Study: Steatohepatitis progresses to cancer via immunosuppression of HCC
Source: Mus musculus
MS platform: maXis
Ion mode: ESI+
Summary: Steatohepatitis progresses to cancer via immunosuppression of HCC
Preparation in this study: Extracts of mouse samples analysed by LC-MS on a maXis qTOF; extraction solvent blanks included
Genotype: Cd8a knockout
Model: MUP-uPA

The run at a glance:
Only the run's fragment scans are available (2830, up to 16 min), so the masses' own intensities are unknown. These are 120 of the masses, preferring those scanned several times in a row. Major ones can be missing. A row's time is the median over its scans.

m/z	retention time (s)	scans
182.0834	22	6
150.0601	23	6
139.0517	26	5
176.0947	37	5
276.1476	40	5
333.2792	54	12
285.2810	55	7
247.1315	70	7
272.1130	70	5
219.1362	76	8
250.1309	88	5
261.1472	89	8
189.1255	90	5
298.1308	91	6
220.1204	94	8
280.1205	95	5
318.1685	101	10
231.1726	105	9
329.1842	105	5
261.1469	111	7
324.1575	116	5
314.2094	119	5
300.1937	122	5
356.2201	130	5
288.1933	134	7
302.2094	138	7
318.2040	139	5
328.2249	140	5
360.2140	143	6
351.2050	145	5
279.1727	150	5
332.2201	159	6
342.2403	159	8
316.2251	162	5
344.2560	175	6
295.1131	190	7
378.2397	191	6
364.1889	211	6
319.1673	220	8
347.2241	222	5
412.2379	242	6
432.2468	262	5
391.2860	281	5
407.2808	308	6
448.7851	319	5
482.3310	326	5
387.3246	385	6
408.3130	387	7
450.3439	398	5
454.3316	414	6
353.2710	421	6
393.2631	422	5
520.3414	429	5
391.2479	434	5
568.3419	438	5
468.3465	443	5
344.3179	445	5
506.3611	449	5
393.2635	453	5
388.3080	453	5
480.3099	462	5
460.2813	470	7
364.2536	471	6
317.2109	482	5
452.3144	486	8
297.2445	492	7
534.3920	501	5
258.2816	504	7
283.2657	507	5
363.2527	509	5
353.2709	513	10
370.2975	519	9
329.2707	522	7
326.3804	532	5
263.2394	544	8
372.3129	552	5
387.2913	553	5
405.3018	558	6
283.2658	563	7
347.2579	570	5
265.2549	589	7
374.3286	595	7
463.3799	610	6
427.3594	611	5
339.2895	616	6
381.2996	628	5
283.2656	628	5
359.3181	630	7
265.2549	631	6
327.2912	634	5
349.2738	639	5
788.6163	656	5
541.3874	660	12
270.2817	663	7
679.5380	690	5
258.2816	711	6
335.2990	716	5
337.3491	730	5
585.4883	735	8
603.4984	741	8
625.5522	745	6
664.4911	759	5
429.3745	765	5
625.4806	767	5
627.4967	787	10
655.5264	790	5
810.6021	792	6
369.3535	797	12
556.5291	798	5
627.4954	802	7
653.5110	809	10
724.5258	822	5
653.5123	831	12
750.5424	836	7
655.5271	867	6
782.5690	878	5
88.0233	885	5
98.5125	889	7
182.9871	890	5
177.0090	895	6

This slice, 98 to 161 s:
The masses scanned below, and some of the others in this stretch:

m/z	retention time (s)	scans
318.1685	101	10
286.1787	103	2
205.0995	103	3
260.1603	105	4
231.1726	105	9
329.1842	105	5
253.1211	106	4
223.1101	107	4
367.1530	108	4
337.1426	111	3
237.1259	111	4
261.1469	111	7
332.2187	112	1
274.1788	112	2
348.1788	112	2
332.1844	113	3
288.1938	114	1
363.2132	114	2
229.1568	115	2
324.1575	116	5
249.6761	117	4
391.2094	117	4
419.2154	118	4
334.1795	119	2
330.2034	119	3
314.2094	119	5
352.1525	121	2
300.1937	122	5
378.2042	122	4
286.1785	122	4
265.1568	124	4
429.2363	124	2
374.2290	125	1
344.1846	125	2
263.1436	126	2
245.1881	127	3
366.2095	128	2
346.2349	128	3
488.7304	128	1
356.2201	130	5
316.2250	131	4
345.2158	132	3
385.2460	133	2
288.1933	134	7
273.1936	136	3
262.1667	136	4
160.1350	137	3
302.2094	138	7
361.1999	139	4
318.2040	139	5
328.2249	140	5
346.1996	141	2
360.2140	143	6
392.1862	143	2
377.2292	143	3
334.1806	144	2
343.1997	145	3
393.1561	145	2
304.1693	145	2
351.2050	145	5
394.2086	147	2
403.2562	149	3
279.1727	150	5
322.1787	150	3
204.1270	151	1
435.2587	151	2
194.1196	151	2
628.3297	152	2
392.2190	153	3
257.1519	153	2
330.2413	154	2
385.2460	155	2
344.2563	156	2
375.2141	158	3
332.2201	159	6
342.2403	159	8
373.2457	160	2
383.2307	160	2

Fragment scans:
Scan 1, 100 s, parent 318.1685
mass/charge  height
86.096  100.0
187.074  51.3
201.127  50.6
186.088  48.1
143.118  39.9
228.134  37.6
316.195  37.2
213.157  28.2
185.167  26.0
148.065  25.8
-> C13H24N3O6+; most likely C13H23N3O6 as [M+H]+. No structure assigned. A better scan would help confirm this. Estimated probability 0.90.
Assigned peaks: 228.134 C10H18N3O3+ (C3H6O3 lost) | 186.088 C7H12N3O3+ (C6H12O3 lost) | 185.167 C10H21N2O+ (C3H3NO5 lost) | 143.118 C7H15N2O+ (C6H9NO5 lost) | 86.096 C5H12N+

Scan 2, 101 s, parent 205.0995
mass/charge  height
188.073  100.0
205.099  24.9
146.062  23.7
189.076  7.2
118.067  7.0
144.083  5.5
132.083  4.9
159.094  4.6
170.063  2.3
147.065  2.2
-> Likely Tryptophan, NC(Cc1c[nH]c2ccccc12)C(=O)O (C11H12N2O2, [M+H]+). Estimated probability 0.84. Class: Indoles and derivatives.
Chance of each structure for C11H12N2O2 [M+H]+: 84% Tryptophan, NC(Cc1c[nH]c2ccccc12)C(=O)O | 16% something else
Assigned peaks: 205.099 precursor | 188.073 C11H10NO2+ (NH3 lost) | 159.094 C10H11N2+ tryptophan immonium | 146.062 C9H8NO+ (C2H5NO lost) | 144.083 C10H10N+ (CH3NO2 lost) | 118.067 C8H8N+ (C3H5NO2 lost)

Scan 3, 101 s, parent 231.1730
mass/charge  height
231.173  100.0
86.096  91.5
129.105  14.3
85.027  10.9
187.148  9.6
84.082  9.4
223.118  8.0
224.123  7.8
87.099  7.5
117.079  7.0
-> C11H23N2O3+; most likely C11H22N2O3 as [M+H]+. No structure assigned. Estimated probability 0.83. Class: Carboxylic acids and derivatives.
Assigned peaks: 231.173 precursor | 86.096 C5H12N+ (C6H11NO3 lost) | 84.082 C5H10N+ (C6H13NO3 lost)

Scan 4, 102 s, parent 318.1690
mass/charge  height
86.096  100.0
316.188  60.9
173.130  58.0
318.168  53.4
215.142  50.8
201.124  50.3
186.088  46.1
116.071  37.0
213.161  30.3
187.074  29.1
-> C13H24N3O6+; most likely C13H23N3O6 as [M+H]+. No structure assigned. A better scan would help confirm this. Estimated probability 0.91.
Assigned peaks: 318.168 precursor | 215.142 C10H19N2O3+ (C3H5NO3 lost) | 213.161 C11H21N2O2+ (C2H3NO4 lost) | 201.124 C9H17N2O3+ (C4H7NO3 lost) | 186.088 C7H12N3O3+ (C6H12O3 lost) | 173.130 C8H17N2O2+ (C5H7NO4 lost) | 116.071 C5H10NO2+ | 86.096 C5H12N+

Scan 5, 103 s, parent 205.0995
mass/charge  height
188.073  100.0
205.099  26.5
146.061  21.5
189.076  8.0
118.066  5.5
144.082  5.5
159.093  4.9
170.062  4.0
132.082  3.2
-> Likely Tryptophan, NC(Cc1c[nH]c2ccccc12)C(=O)O (C11H12N2O2, [M+H]+). Estimated probability 0.84. Class: Indoles and derivatives.
Chance of each structure for C11H12N2O2 [M+H]+: 84% Tryptophan, NC(Cc1c[nH]c2ccccc12)C(=O)O | 16% something else
Assigned peaks: 205.099 precursor | 188.073 C11H10NO2+ (NH3 lost) | 159.093 C10H11N2+ tryptophan immonium | 146.061 C9H8NO+ (C2H5NO lost) | 144.082 C10H10N+ (CH3NO2 lost) | 118.066 C8H8N+ (C3H5NO2 lost)

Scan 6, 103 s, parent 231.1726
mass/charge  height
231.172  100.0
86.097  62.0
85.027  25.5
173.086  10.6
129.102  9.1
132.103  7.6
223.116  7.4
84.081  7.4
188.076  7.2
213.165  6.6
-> C11H23N2O3+; most likely C11H22N2O3 as [M+H]+. No structure assigned. Estimated probability 0.72. Class: Carboxylic acids and derivatives.
Assigned peaks: 231.172 precursor | 132.103 C6H14NO2+ (C5H9NO lost) | 129.102 C6H13N2O+ (C5H10O2 lost) | 86.097 C5H12N+ (C6H11NO3 lost) | 84.081 C5H10N+ (C6H13NO3 lost)

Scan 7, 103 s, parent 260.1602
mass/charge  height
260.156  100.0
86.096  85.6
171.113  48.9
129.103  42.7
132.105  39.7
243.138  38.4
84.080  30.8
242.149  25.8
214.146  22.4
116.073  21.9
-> Mass differences fit H2O to 242.149. Candidate ion formulas, none certain: C11H22N3O4+, score 0.69. The first would be C11H21N3O4 as [M+H]+. Assuming C11H22N3O4+: peaks explained: 242.149 C11H20N3O3+, 171.113 C8H15N2O2+, 129.103 C6H13N2O+, 86.096 C5H12N+.

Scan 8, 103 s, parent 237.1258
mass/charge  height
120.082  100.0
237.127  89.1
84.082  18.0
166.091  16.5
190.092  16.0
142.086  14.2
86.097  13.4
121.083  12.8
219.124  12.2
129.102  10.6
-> Best ion formula, uncertain: C12H17N2O3+. Estimated probability 0.60.
Chance of each structure for C12H16N2O3 [M+H]+: 16% Ala-phe, CC(N)C(=O)NC(Cc1ccccc1)C(=O)O | 84% something else
Assigned peaks: 237.127 precursor | 129.102 C6H13N2O+ (C6H4O2 lost) | 120.082 C8H10N+ (C4H7NO3 lost) | 86.097 C5H12N+ (C7H5NO3 lost) | 84.082 C5H10N+ (C7H7NO3 lost)

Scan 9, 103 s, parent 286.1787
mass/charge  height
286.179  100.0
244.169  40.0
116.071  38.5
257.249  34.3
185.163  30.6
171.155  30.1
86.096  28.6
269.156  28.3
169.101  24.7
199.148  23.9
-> Best ion formula, uncertain: C13H24N3O4+. A better scan would help confirm this.

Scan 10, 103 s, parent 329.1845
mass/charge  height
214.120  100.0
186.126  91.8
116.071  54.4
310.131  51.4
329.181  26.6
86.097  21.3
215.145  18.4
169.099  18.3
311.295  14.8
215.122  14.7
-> [M+H]+ of C14H24N4O5; a weak lead is Asn-Val-Pro, CC(C)C(NC(=O)C(N)CC(N)=O)C(=O)N1CCCC1C(=O)O or something close to it. Estimated probability 0.50.
Chance of each structure for C14H24N4O5 [M+H]+: 43% Asn-Val-Pro, CC(C)C(NC(=O)C(N)CC(N)=O)C(=O)N1CCCC1C(=O)O | 57% something else
Assigned peaks: 329.181 precursor | 214.120 C9H16N3O3+ (C5H9NO2 lost) | 169.099 C8H13N2O2+ (C6H12N2O3 lost) | 116.071 C5H10NO2+ | 86.097 C5H12N+

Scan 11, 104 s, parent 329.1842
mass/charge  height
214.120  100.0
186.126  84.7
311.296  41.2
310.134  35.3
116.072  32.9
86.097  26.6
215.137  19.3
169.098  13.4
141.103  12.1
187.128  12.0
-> [M+H]+ of C14H24N4O5; a weak lead is Asn-Val-Pro, CC(C)C(NC(=O)C(N)CC(N)=O)C(=O)N1CCCC1C(=O)O or something close to it. Estimated probability 0.50.
Chance of each structure for C14H24N4O5 [M+H]+: 43% Asn-Val-Pro, CC(C)C(NC(=O)C(N)CC(N)=O)C(=O)N1CCCC1C(=O)O | 57% something else
Assigned peaks: 214.120 C9H16N3O3+ (C5H9NO2 lost) | 169.098 C8H13N2O2+ (C6H12N2O3 lost) | 141.103 C7H13N2O+ (C7H12N2O4 lost) | 116.072 C5H10NO2+ | 86.097 C5H12N+

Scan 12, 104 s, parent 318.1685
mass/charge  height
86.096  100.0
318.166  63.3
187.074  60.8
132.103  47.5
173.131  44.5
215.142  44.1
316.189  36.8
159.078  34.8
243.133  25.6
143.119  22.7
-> C13H24N3O6+; most likely C13H23N3O6 as [M+H]+. No structure assigned. Estimated probability 0.72.
Chance of each structure for C13H23N3O6 [M+H]+: 14% Gly-Glu-Leu, CC(C)CC(NC(=O)C(CCC(=O)O)NC(=O)CN)C(=O)O | 9% Glu-Gly-Leu, CC(C)CC(NC(=O)CNC(=O)C(N)CCC(=O)O)C(=O)O | 5% Gly-Glu-Ile, CCC(C)C(NC(=O)C(CCC(=O)O)NC(=O)CN)C(=O)O | 4% Glu-Gly-Ile, CCC(C)C(NC(=O)CNC(=O)C(N)CCC(=O)O)C(=O)O | 3% CC(C)CC(NC(=O)CCC(N)C(=O)NCC(=O)O)C(=O)O (in silico) | 65% something else
Assigned peaks: 318.166 precursor | 243.133 C11H19N2O4+ (C2H5NO2 lost) | 187.074 C7H11N2O4+ (C6H13NO2 lost) | 159.078 C6H11N2O3+ (C7H13NO3 lost) | 143.119 C7H15N2O+ (C6H9NO5 lost) | 132.103 C6H14NO2+ (C7H10N2O4 lost) | 86.096 C5H12N+

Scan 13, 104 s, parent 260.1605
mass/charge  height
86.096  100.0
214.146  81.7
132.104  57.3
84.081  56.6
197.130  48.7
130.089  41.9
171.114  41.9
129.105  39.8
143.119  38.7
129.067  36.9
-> Small ions: 86.096 C5H12N+, 84.081 C5H10N+. Possible markers: 86.096 (leucine or isoleucine immonium), 84.081 (lysine or pipecolate immonium).

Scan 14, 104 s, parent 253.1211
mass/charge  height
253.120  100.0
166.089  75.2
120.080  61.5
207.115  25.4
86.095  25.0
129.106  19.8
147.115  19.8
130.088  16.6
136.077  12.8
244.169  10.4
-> Composition C12H17N2O4+; not identified further. A better scan would help confirm this.

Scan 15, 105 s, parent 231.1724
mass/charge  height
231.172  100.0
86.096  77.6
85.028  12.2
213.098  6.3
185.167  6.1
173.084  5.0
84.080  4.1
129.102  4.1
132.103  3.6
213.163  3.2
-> C11H23N2O3+; most likely C11H22N2O3 as [M+H]+. No structure assigned. Estimated probability 0.96. Class: Carboxylic acids and derivatives.
Chance of each structure for C11H22N2O3 [M+H]+: 6% CCCCNCC(=O)NC(C(=O)O)C(C)C | 4% Leucylvaline, CC(C)CC(N)C(=O)NC(C(=O)O)C(C)C | 90% something else
Assigned peaks: 231.172 precursor | 213.163 C11H21N2O2+ (H2O lost) | 185.167 C10H21N2O+ (CH2O2 lost) | 132.103 C6H14NO2+ (C5H9NO lost) | 129.102 C6H13N2O+ (C5H10O2 lost) | 86.096 C5H12N+ (C6H11NO3 lost) | 85.028 C4H5O2+ (C7H18N2O lost) | 84.080 C5H10N+ (C6H13NO3 lost)

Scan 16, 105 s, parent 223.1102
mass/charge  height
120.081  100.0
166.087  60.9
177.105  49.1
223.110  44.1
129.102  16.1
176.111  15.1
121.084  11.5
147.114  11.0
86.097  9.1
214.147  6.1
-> [M+H]+ of C11H14N2O3; probably Glycyl-phenylalanine, NCC(=O)NC(Cc1ccccc1)C(=O)O or a near isomer. Estimated probability 0.87. Class: Carboxylic acids and derivatives. A better scan would help confirm this.
Assigned peaks: 223.110 precursor | 166.087 C9H12NO2+ (C2H3NO lost) | 120.081 C8H10N+ (C3H5NO3 lost) | 86.097 C5H12N+ (C6H3NO3 lost)

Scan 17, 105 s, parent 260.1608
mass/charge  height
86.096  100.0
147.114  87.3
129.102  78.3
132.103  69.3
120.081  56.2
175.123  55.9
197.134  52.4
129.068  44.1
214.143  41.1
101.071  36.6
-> Candidate ion formulas, none certain: C11H22N3O4+, score 0.81. The first would be C11H21N3O4 as [M+H]+. Assuming C11H22N3O4+: assigned ions: 147.114 C6H15N2O2+, 132.103 C6H14NO2+, 129.102 C6H13N2O+, 120.081 C8H10N+, 101.071 C4H9N2O+, 86.096 C5H12N+.

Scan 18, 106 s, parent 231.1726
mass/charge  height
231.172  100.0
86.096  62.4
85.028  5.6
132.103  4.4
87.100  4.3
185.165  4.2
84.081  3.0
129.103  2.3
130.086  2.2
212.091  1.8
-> C11H23N2O3+; most likely C11H22N2O3 as [M+H]+. No structure assigned. Estimated probability 0.97. Class: Carboxylic acids and derivatives.
Assigned peaks: 231.172 precursor | 185.165 C10H21N2O+ (CH2O2 lost) | 132.103 C6H14NO2+ (C5H9NO lost) | 86.096 C5H12N+ (C6H11NO3 lost) | 85.028 C4H5O2+ (C7H18N2O lost) | 84.081 C5H10N+ (C6H13NO3 lost)

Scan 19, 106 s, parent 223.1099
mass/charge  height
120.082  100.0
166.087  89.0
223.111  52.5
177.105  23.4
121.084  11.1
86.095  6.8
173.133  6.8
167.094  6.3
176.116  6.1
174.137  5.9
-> [M+H]+ of C11H14N2O3; probably Glycyl-phenylalanine, NCC(=O)NC(Cc1ccccc1)C(=O)O or a near isomer. Estimated probability 0.89. Class: Carboxylic acids and derivatives.
Assigned peaks: 223.111 precursor | 177.105 C10H13N2O+ (CH2O2 lost) | 166.087 C9H12NO2+ (C2H3NO lost) | 120.082 C8H10N+ (C3H5NO3 lost) | 86.095 C5H12N+ (C6H3NO3 lost)

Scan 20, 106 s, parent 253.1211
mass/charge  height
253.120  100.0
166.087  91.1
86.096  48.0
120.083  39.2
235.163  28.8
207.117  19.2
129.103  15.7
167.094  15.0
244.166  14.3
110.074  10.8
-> [M+H]+ of C12H16N2O4; a weak lead is Ser-phe, NC(CO)C(=O)NC(Cc1ccccc1)C(=O)O or something close to it. Estimated probability 0.70. Class: Carboxylic acids and derivatives.
Assigned peaks: 253.120 precursor | 166.087 C9H12NO2+ (C3H5NO2 lost) | 129.103 C6H13N2O+ (C6H4O3 lost) | 120.083 C8H10N+ (C4H7NO4 lost) | 86.096 C5H12N+ (C7H5NO4 lost)

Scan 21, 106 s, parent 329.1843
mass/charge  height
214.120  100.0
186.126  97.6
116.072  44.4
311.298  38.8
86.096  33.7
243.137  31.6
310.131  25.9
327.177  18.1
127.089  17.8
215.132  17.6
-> C14H25N4O5+; most likely C14H24N4O5 as [M+H]+. No structure assigned. Estimated probability 0.73.
Chance of each structure for C14H24N4O5 [M+H]+: 19% Asn-Val-Pro, CC(C)C(NC(=O)C(N)CC(N)=O)C(=O)N1CCCC1C(=O)O | 81% something else
Assigned peaks: 243.137 C11H19N2O4+ (C3H6N2O lost) | 214.120 C9H16N3O3+ (C5H9NO2 lost) | 127.089 C6H11N2O+ | 116.072 C5H10NO2+ | 86.096 C5H12N+

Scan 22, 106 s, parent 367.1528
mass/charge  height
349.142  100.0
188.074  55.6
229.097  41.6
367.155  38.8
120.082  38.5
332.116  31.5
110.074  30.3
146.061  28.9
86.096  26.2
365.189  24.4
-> C17H23N2O7+; most likely C17H22N2O7 as [M+H]+. No structure assigned. A better scan would help confirm this. Estimated probability 0.72.
Chance of each structure for C17H22N2O7 [M+H]+: 30% 1-beta-D-Glucopyranosyl-L-tryptophan, NC(Cc1cn(C2OC(CO)C(O)C(O)C2O)c2ccccc12)C(=O)O | 70% something else
Assigned peaks: 367.155 precursor | 349.142 C17H21N2O6+ (H2O lost) | 332.116 C17H18NO6+ (H2O + NH3 lost) | 229.097 C13H13N2O2+ (C4H10O5 lost) | 146.061 C9H8NO+ | 120.082 C8H10N+ | 86.096 C5H12N+

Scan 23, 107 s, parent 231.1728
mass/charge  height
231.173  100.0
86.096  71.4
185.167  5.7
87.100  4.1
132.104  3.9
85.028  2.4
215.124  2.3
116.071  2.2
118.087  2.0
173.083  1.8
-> C11H23N2O3+; most likely C11H22N2O3 as [M+H]+. No structure assigned. Estimated probability 0.98. Class: Carboxylic acids and derivatives.
Assigned peaks: 231.173 precursor | 185.167 C10H21N2O+ (CH2O2 lost) | 132.104 C6H14NO2+ (C5H9NO lost) | 86.096 C5H12N+ (C6H11NO3 lost)

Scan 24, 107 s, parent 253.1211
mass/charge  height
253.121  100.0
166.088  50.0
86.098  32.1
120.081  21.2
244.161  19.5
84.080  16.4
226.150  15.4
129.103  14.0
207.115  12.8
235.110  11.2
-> Composition C12H17N2O4+; not identified further. A better scan would help confirm this.

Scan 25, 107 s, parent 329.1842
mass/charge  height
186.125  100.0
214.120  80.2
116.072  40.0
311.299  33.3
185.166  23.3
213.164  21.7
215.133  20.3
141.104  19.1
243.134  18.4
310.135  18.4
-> C14H25N4O5+; most likely C14H24N4O5 as [M+H]+. No structure assigned. Estimated probability 0.73.
Chance of each structure for C14H24N4O5 [M+H]+: 19% Asn-Val-Pro, CC(C)C(NC(=O)C(N)CC(N)=O)C(=O)N1CCCC1C(=O)O | 81% something else
Assigned peaks: 243.134 C11H19N2O4+ (C3H6N2O lost) | 214.120 C9H16N3O3+ (C5H9NO2 lost) | 186.125 C8H16N3O2+ (C6H9NO3 lost) | 185.166 C10H21N2O+ (C4H4N2O4 lost) | 141.104 C7H13N2O+ (C7H12N2O4 lost) | 116.072 C5H10NO2+

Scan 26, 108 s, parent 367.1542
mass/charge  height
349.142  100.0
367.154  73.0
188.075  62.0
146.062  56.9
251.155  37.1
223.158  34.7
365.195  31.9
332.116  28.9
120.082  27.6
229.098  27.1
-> C17H23N2O7+; most likely C17H22N2O7 as [M+H]+. No structure assigned. A better scan would help confirm this. Estimated probability 0.70.
Chance of each structure for C17H22N2O7 [M+H]+: 30% 1-beta-D-Glucopyranosyl-L-tryptophan, NC(Cc1cn(C2OC(CO)C(O)C(O)C2O)c2ccccc12)C(=O)O | 70% something else
Assigned peaks: 367.154 precursor | 349.142 C17H21N2O6+ (H2O lost) | 332.116 C17H18NO6+ (H2O + NH3 lost) | 229.098 C13H13N2O2+ (C4H10O5 lost) | 146.062 C9H8NO+ | 120.082 C8H10N+

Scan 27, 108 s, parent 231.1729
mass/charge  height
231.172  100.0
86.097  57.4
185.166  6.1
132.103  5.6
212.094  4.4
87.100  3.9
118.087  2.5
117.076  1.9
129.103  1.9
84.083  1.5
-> C11H23N2O3+; most likely C11H22N2O3 as [M+H]+. No structure assigned. Estimated probability 0.97. Class: Carboxylic acids and derivatives.
Assigned peaks: 231.172 precursor | 185.166 C10H21N2O+ (CH2O2 lost) | 132.103 C6H14NO2+ (C5H9NO lost) | 118.087 C5H12NO2+ (C6H11NO lost) | 86.097 C5H12N+ (C6H11NO3 lost)

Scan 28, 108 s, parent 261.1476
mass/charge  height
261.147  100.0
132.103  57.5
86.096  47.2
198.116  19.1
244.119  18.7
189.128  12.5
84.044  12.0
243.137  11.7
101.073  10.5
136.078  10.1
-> [M+H]+ of C11H20N2O5; a weak lead is gamma-Glutamylleucine, CC(C)CC(NC(=O)CCC(N)C(=O)O)C(=O)O or something close to it. Estimated probability 0.52.
Assigned peaks: 261.147 precursor | 244.119 C11H18NO5+ (NH3 lost) | 243.137 C11H19N2O4+ (H2O lost) | 132.103 C6H14NO2+ (C5H7NO3 lost) | 86.096 C5H12N+ (C6H9NO5 lost) | 84.044 C4H6NO+ (C7H15NO4 lost)

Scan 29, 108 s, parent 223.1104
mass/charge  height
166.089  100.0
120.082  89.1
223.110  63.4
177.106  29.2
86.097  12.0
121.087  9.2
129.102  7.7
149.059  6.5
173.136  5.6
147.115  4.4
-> Composition C11H15N2O3+; not identified further. A better scan would help confirm this.

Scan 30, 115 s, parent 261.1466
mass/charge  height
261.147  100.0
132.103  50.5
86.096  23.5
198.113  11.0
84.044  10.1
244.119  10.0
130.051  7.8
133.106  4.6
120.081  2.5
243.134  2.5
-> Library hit: gamma-Glutamylleucine; C11H20N2O5; [M+H]+; CC(C)CC(N=C(O)CCC(N)C(=O)O)C(=O)O. Regioisomers cannot be ruled out by MS2. (Organic acids and derivatives / Carboxylic acids and derivatives).
Assigned peaks: 261.147 precursor | 244.119 C11H18NO5+ (NH3 lost) | 243.134 C11H19N2O4+ (H2O lost) | 198.113 C10H16NO3+ (CH5NO2 lost) | 132.103 C6H14NO2+ (C5H7NO3 lost) | 130.051 C5H8NO3+ (C6H13NO2 lost) | 86.096 C5H12N+ (C6H9NO5 lost) | 84.044 C4H6NO+ (C7H15NO4 lost)

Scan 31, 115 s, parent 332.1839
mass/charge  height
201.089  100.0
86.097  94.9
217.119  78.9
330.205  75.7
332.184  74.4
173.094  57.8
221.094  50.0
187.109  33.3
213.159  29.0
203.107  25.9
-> C14H26N3O6+; most likely C14H25N3O6 as [M+H]+. No structure assigned. Estimated probability 0.96.
Chance of each structure for C14H25N3O6 [M+H]+: 7% Glu-Ala-Leu, CC(C)CC(NC(=O)C(C)NC(=O)C(N)CCC(=O)O)C(=O)O | 4% Glu-Ala-Ile, CCC(C)C(NC(=O)C(C)NC(=O)C(N)CCC(=O)O)C(=O)O | 89% something else
Assigned peaks: 332.184 precursor | 221.094 C11H13N2O3+ | 217.119 C9H17N2O4+ (C5H9NO2 lost) | 213.159 C11H21N2O2+ (C3H5NO4 lost) | 201.089 C8H13N2O4+ (C6H13NO2 lost) | 187.109 C8H15N2O3+ (C6H11NO3 lost) | 173.094 C7H13N2O3+ (C7H13NO3 lost) | 86.097 C5H12N+

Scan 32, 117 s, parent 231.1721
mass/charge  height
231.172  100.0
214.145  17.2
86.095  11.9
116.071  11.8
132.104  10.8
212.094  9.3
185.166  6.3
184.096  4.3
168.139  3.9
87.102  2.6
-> C11H23N2O3+; most likely C11H22N2O3 as [M+H]+. No structure assigned. Estimated probability 0.94. Class: Carboxylic acids and derivatives.
Chance of each structure for C11H22N2O3 [M+H]+: 20% 2-(5-aminopentanoylamino)-4-methylpentanoic acid, CC(C)CC(NC(=O)CCCCN)C(=O)O | 80% something else
Assigned peaks: 231.172 precursor | 214.145 C11H20NO3+ (NH3 lost) | 185.166 C10H21N2O+ (CH2O2 lost) | 168.139 C10H18NO+ (CH5NO2 lost) | 132.104 C6H14NO2+ (C5H9NO lost) | 116.071 C5H10NO2+ (C6H13NO lost)

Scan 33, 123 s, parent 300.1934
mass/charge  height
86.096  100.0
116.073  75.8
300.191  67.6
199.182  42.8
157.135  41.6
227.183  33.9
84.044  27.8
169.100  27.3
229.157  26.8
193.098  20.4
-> C14H26N3O4+; most likely C14H25N3O4 as [M+H]+. No structure assigned. Estimated probability 0.94.
Assigned peaks: 300.191 precursor | 229.157 C11H21N2O3+ (C3H5NO lost) | 199.182 C11H23N2O+ (C3H3NO3 lost) | 157.135 C8H17N2O+ (C6H9NO3 lost) | 86.096 C5H12N+ | 84.044 C4H6NO+

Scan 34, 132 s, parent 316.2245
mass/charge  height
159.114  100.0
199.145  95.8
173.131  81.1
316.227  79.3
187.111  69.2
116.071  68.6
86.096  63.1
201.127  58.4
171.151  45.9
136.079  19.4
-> C15H30N3O4+; most likely C15H29N3O4 as [M+H]+. No structure assigned. Estimated probability 0.91.
Assigned peaks: 316.227 precursor | 199.145 C10H19N2O2+ (C5H11NO2 lost) | 173.131 C8H17N2O2+ (C7H13NO2 lost) | 171.151 C9H19N2O+ (C6H11NO3 lost) | 159.114 C7H15N2O2+ (C8H15NO2 lost) | 116.071 C5H10NO2+ | 86.096 C5H12N+

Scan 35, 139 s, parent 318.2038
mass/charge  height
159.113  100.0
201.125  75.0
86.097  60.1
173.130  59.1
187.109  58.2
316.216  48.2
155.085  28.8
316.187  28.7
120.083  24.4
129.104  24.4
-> C14H28N3O5+; most likely C14H27N3O5 as [M+H]+. No structure assigned. Estimated probability 0.92. Class: Carboxylic acids and derivatives.
Assigned peaks: 201.125 C9H17N2O3+ (C5H11NO2 lost) | 187.109 C8H15N2O3+ (C6H13NO2 lost) | 173.130 C8H17N2O2+ (C6H11NO3 lost) | 159.113 C7H15N2O2+ (C7H13NO3 lost) | 129.104 C6H13N2O+ (C8H15NO4 lost) | 86.097 C5H12N+

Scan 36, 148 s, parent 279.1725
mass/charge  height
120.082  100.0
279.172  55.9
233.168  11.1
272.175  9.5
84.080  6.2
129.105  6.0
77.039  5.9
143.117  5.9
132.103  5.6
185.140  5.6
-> C15H23N2O3+; most likely C15H22N2O3 as [M+H]+. No structure assigned. Estimated probability 0.95. Class: Carboxylic acids and derivatives.
Assigned peaks: 279.172 precursor | 233.168 C14H21N2O+ (CH2O2 lost) | 132.103 C6H14NO2+ (C9H9NO lost) | 120.082 C8H10N+ (C7H13NO3 lost) | 84.080 C5H10N+ (C10H13NO3 lost) | 77.039 C6H5+

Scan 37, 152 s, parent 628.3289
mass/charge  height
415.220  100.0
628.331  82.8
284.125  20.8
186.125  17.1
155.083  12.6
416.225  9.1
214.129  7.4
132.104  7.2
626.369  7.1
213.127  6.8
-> C27H46N7O10+; most likely C27H45N7O10 as [M+H]+. No structure assigned. Estimated probability 0.93.
Chance of each structure for C27H45N7O10 [M+H]+: 8% CCC(C)C(NC(=O)C(CCC(=O)O)NC(=O)CNC(=O)C1CCCN1C(=O)C(NC(=O)C(N)CC(N)=O)C(C)C)C(=O)O (in silico) | 3% CC(C)CC(NC(=O)C(CCC(=O)O)NC(=O)CNC(=O)C1CCCN1C(=O)C(NC(=O)C(N)CC(N)=O)C(C)C)C(=O)O (in silico) | 89% something else
Assigned peaks: 628.331 precursor | 186.125 C8H16N3O2+ | 155.083 C7H11N2O2+ | 132.104 C6H14NO2+

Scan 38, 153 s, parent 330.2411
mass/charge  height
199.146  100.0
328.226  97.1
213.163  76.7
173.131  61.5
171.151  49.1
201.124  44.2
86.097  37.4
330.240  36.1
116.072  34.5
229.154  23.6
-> C16H32N3O4+; most likely C16H31N3O4 as [M+H]+. No structure assigned. Estimated probability 0.98.
Assigned peaks: 330.240 precursor | 229.154 C11H21N2O3+ (C5H11NO lost) | 201.124 C9H17N2O3+ (C7H15NO lost) | 199.146 C10H19N2O2+ (C6H13NO2 lost) | 173.131 C8H17N2O2+ (C8H15NO2 lost) | 171.151 C9H19N2O+ (C7H13NO3 lost) | 116.072 C5H10NO2+ | 86.097 C5H12N+

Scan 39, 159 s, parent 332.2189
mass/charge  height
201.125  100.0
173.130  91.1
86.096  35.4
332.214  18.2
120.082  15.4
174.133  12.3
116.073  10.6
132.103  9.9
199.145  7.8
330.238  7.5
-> C15H30N3O5+; most likely C15H29N3O5 as [M+H]+. No structure assigned. Estimated probability 0.96. Class: Carboxylic acids and derivatives.
Chance of each structure for C15H29N3O5 [M+H]+: 23% Ser-Leu-Leu, CC(C)CC(NC(=O)C(CC(C)C)NC(=O)C(N)CO)C(=O)O | 9% Ser-Leu-Ile, CCC(C)C(NC(=O)C(CC(C)C)NC(=O)C(N)CO)C(=O)O | 7% Ser-Ile-Leu, CCC(C)C(NC(=O)C(N)CO)C(=O)NC(CC(C)C)C(=O)O | 5% Ser-Ile-Ile, CCC(C)C(NC(=O)C(NC(=O)C(N)CO)C(C)CC)C(=O)O | 56% something else
Assigned peaks: 201.125 C9H17N2O3+ (C6H13NO2 lost) | 199.145 C10H19N2O2+ (C5H11NO3 lost) | 173.130 C8H17N2O2+ (C7H13NO3 lost) | 132.103 C6H14NO2+ | 120.082 C8H10N+ | 86.096 C5H12N+

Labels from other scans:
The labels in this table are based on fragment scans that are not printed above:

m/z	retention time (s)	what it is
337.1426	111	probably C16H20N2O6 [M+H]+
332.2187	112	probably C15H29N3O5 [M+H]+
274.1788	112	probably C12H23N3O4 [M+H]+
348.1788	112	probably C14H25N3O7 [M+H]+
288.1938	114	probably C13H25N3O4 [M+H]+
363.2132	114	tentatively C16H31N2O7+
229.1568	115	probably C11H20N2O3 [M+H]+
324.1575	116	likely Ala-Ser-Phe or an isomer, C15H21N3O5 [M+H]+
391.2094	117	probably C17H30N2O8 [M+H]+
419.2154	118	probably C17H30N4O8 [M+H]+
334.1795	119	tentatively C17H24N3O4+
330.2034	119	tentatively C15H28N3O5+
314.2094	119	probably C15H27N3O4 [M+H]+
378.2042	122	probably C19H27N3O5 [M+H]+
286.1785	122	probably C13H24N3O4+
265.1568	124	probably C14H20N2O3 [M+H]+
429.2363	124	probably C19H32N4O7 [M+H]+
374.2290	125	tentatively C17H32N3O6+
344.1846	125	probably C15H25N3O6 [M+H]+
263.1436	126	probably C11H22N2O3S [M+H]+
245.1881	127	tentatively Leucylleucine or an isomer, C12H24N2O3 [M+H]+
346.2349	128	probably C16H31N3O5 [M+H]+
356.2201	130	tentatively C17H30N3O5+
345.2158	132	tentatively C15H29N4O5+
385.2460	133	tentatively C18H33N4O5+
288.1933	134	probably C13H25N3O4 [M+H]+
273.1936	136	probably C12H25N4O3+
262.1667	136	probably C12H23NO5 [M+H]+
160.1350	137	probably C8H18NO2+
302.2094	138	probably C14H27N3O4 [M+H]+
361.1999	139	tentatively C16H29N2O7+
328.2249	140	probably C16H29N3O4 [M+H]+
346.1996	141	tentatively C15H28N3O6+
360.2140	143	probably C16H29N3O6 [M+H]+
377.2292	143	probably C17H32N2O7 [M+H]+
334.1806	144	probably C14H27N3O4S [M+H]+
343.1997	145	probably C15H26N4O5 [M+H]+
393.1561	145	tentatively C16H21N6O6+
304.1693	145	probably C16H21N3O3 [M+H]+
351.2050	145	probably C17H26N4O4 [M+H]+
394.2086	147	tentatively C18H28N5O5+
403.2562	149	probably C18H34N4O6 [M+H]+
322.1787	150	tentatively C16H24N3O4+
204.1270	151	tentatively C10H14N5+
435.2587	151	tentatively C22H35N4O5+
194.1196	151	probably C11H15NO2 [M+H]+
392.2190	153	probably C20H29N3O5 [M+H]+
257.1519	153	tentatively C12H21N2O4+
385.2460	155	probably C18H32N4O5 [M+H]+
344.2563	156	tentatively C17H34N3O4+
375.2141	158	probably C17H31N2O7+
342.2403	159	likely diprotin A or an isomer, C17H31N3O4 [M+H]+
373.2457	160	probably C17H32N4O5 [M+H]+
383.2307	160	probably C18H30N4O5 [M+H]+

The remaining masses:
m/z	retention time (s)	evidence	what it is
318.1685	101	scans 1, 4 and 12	probably C13H23N3O6 [M+H]+
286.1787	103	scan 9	tentatively C13H24N3O4+
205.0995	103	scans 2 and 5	likely Tryptophan, C11H12N2O2 [M+H]+
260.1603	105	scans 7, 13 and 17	unlabelled
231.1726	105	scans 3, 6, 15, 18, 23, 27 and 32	probably C11H22N2O3 [M+H]+
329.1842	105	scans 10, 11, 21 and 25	tentatively Asn-Val-Pro or an isomer, C14H24N4O5 [M+H]+
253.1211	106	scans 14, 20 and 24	tentatively Ser-phe or an isomer, C12H16N2O4 [M+H]+
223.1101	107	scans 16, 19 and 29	likely Glycyl-phenylalanine or an isomer, C11H14N2O3 [M+H]+
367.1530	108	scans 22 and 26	probably C17H22N2O7 [M+H]+
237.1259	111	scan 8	tentatively C12H17N2O3+
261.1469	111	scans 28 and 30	putatively gamma-Glutamylleucine or an isomer, C11H20N2O5 [M+H]+
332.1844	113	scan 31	probably C14H25N3O6 [M+H]+
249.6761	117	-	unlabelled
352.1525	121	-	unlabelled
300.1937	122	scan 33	probably C14H25N3O4 [M+H]+
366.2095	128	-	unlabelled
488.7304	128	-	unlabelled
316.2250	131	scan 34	probably C15H29N3O4 [M+H]+
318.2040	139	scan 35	probably C14H27N3O5 [M+H]+
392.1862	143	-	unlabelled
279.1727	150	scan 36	probably C15H22N2O3 [M+H]+
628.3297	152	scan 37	probably C27H45N7O10 [M+H]+
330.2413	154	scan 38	probably C16H31N3O4 [M+H]+
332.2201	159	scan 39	probably C15H29N3O5 [M+H]+